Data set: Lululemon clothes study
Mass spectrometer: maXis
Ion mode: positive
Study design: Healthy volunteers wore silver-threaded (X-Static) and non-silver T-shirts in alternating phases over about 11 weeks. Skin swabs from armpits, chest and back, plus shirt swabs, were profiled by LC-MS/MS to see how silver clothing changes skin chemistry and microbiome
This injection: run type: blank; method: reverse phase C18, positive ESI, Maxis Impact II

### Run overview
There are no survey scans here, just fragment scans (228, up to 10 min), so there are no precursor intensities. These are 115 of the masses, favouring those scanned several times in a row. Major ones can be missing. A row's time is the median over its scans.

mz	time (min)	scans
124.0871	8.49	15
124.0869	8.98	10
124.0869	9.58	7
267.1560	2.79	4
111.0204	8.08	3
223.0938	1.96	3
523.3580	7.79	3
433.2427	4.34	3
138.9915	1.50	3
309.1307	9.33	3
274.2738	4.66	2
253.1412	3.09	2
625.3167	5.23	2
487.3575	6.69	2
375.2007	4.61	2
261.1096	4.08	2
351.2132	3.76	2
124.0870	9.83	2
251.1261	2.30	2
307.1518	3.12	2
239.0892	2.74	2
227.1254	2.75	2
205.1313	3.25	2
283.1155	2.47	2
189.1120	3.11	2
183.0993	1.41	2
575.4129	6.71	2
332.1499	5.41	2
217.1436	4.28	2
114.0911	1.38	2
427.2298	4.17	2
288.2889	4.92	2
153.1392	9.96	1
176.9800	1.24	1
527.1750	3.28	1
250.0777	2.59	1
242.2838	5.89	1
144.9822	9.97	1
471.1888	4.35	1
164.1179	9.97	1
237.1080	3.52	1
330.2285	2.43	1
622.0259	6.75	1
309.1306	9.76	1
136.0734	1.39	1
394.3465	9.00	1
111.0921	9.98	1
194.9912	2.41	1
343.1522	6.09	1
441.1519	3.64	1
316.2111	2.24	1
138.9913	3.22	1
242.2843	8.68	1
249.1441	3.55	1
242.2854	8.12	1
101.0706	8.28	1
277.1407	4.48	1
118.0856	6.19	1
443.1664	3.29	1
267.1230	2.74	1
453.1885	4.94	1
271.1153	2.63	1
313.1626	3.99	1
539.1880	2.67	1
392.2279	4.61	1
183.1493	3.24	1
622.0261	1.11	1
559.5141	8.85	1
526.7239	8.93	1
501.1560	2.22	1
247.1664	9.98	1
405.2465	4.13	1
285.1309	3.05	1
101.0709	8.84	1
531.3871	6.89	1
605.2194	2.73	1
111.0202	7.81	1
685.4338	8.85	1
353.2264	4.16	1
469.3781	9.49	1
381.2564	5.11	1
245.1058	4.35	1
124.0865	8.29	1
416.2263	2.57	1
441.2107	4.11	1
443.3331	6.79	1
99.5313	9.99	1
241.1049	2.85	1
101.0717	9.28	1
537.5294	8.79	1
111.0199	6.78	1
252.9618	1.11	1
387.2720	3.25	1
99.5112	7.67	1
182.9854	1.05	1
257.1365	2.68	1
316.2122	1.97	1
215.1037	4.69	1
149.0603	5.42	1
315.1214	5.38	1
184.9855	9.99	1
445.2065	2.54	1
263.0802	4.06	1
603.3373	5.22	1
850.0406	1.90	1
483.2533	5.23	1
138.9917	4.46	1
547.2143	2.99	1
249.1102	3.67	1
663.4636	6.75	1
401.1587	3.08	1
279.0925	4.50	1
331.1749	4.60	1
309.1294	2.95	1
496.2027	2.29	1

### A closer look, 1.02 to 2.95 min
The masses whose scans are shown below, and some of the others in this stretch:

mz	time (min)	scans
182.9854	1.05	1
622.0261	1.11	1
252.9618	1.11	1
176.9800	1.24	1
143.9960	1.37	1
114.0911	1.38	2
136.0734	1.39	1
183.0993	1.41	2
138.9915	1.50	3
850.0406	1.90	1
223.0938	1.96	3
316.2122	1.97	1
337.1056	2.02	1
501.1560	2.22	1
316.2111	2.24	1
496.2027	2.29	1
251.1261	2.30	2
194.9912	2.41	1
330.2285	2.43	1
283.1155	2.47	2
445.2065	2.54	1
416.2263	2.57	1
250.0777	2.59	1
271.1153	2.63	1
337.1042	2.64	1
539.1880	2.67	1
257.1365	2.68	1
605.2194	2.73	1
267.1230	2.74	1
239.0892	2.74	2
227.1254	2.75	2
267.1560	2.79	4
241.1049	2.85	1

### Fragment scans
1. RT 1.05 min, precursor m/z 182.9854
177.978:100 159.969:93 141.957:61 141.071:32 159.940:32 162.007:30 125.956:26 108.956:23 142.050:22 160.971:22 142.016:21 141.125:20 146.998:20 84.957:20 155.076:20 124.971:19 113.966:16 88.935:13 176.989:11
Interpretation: Likely inorganic or metal-containing ion. A better scan would help confirm this. Confidence 0.77.

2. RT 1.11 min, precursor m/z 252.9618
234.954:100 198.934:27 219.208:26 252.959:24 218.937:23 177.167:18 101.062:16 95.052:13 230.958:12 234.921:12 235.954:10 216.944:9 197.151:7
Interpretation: Likely inorganic or metal-containing ion. A better scan would help confirm this. Confidence 0.77.

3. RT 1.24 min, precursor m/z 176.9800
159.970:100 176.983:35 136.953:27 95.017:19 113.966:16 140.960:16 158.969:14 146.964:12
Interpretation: Best ion formula, uncertain: C6H2NaO5+. This ion alone may not settle the call. Some main peaks are unassigned, so the spectrum may be mixed.

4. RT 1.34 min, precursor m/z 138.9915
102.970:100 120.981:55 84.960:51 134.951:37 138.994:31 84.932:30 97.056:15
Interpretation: Reads as calcium adduct ion (CaCH7O5+). Confidence 0.79.

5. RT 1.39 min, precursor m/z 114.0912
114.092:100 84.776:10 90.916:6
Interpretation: Composition C6H12NO+; not identified further. A better scan would help confirm this.

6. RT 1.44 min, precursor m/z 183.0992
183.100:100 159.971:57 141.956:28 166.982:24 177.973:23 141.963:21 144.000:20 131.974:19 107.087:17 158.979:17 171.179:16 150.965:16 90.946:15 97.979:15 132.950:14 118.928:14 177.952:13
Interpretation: Best ion formula, uncertain: C8H16NaO3+. A better scan would help confirm this. Some main peaks are unassigned, so the spectrum may be mixed.

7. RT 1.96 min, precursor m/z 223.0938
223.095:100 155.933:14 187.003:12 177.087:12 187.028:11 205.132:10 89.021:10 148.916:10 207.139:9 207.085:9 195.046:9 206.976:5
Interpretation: Composition C10H16NaO4+; not identified further. A better scan would help confirm this.

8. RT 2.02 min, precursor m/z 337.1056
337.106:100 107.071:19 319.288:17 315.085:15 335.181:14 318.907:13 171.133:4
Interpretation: Composition C18H18NaO5+; not identified further. This ion alone may not settle the call.

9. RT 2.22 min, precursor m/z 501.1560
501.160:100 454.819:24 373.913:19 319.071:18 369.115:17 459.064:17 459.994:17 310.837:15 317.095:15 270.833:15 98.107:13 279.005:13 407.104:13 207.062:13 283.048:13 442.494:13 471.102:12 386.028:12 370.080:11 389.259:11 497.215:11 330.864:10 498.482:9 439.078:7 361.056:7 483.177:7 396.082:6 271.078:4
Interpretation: Composition C20H30NaO13+; not identified further. This ion alone may not settle the call. Some main peaks are unassigned, so the spectrum may be mixed.

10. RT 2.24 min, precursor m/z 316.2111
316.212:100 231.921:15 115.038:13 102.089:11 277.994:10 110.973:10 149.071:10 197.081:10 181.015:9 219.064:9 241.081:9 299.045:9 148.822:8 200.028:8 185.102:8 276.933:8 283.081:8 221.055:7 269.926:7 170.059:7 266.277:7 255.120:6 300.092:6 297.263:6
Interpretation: Best ion formula, uncertain: C16H30NO5+. A better scan would help confirm this.

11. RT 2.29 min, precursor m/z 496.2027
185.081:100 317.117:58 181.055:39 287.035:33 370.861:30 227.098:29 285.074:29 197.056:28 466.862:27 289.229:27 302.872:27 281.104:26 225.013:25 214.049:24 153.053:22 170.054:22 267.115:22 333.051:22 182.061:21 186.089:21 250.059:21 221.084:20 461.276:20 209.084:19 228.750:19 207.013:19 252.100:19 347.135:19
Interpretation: Composition C20H34NO13+; not identified further. A better scan would help confirm this. Confidence 0.94.
Fragment ions: m/z 153.053 C8H9O3+; m/z 182.061 C12H8NO+; m/z 185.081 C9H13O4+; m/z 207.013 C6H7O8+; m/z 214.049 C12H8NO3+; m/z 250.059 C8H12NO8+; m/z 252.100 C16H14NO2+; m/z 347.135 C15H23O9+

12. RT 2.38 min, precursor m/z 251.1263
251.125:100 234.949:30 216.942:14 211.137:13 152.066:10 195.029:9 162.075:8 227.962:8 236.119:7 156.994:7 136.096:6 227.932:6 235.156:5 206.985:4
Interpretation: Best ion formula, uncertain: C12H20NaO4+. A better scan would help confirm this.

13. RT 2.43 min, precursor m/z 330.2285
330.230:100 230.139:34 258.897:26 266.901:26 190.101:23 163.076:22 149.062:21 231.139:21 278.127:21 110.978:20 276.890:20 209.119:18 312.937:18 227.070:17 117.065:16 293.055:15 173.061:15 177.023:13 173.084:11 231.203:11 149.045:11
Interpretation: Best ion formula, uncertain: C17H32NO5+. A better scan would help confirm this.

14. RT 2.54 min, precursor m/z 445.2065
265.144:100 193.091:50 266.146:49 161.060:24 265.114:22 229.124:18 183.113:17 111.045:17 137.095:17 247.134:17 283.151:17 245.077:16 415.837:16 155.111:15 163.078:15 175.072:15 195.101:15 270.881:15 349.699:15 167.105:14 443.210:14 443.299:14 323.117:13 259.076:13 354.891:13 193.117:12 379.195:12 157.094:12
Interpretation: Best ion formula, uncertain: C21H33O10+. Some main peaks are unassigned, so the spectrum may be mixed.

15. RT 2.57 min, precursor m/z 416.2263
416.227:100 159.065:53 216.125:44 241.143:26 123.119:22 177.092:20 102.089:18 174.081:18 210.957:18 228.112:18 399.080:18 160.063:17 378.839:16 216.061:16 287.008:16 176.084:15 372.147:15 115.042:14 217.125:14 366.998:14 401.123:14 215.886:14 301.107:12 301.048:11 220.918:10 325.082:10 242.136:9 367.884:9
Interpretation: Composition C20H34NO8+; not identified further. A better scan would help confirm this.

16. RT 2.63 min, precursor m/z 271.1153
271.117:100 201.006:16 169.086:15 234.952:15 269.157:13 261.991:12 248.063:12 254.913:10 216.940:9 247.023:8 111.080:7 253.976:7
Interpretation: Composition C11H20NaO6+; not identified further. This ion alone may not settle the call.

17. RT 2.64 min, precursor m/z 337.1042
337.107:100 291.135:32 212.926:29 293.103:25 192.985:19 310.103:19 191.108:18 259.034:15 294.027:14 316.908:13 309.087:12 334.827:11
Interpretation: Best ion formula, uncertain: C18H18NaO5+. This ion alone may not settle the call.

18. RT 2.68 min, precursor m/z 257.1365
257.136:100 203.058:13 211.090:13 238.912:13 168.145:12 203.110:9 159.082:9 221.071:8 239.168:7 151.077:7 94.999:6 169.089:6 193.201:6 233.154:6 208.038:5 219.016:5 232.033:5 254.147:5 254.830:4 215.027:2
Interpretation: Best ion formula, uncertain: C11H22NaO5+. This ion alone may not settle the call.

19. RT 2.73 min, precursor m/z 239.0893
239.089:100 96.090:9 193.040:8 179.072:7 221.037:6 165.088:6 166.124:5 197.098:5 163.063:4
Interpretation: Best ion formula, uncertain: C10H16NaO5+. This ion alone may not settle the call.

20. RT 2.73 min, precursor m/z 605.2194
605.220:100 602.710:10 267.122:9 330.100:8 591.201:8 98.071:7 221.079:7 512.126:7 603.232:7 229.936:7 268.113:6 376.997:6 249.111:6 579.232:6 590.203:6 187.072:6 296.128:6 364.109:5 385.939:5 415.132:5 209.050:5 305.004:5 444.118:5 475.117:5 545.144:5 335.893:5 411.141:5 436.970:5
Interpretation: Best ion formula, uncertain: C28H38NaO13+. A better scan would help confirm this.

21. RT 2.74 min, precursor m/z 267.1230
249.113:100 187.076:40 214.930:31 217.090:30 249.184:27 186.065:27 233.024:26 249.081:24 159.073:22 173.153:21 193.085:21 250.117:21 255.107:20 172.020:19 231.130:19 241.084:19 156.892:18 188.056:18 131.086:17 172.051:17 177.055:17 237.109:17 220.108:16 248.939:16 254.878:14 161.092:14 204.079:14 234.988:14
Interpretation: Best ion formula, uncertain: C14H19O5+.

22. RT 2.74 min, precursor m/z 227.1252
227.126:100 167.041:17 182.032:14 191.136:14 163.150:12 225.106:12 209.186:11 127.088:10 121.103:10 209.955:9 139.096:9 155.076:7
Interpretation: Best ion formula, uncertain: C10H20NaO4+. This ion alone may not settle the call.

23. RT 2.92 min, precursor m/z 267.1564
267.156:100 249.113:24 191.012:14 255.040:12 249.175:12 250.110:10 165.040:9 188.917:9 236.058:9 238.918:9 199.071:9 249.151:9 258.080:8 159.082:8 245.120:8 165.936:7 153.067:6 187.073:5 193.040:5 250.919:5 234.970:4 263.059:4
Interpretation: Best ion formula, uncertain: C15H23O4+. A better scan would help confirm this.

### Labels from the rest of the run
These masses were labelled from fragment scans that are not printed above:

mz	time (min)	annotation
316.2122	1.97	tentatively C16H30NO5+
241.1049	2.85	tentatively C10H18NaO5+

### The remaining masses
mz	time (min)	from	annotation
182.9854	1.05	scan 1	probably an inorganic or metal-containing ion
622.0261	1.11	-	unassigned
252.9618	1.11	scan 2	probably an inorganic or metal-containing ion
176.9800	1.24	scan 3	tentatively C6H2NaO5+ (the spectrum may be mixed)
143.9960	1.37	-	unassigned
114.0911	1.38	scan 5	probably C6H12NO+
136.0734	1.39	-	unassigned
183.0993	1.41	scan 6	tentatively C8H16NaO3+ (the spectrum may be mixed)
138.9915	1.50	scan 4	probably a calcium adduct ion
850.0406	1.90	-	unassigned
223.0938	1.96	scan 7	probably C10H16NaO4+
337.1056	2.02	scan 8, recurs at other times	probably C18H18NaO5+ (perhaps background, or a peak's tail)
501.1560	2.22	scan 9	probably C20H30NaO13+ (the spectrum may be mixed)
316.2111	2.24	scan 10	tentatively C16H30NO5+
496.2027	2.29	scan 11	probably C20H34NO13+
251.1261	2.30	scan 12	tentatively C12H20NaO4+
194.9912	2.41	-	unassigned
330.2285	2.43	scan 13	tentatively C17H32NO5+
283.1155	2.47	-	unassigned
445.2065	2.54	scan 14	tentatively C21H33O10+ (the spectrum may be mixed)
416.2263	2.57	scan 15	probably C20H34NO8+
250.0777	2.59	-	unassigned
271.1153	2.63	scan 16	probably C11H20NaO6+
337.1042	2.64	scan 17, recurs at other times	tentatively C18H18NaO5+ (perhaps background, or a peak's tail)
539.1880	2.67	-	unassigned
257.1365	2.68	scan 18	tentatively C11H22NaO5+
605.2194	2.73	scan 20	tentatively C28H38NaO13+
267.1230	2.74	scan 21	tentatively C14H19O5+
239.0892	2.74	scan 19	tentatively C10H16NaO5+
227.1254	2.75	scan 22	tentatively C10H20NaO4+
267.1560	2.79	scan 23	tentatively C15H23O4+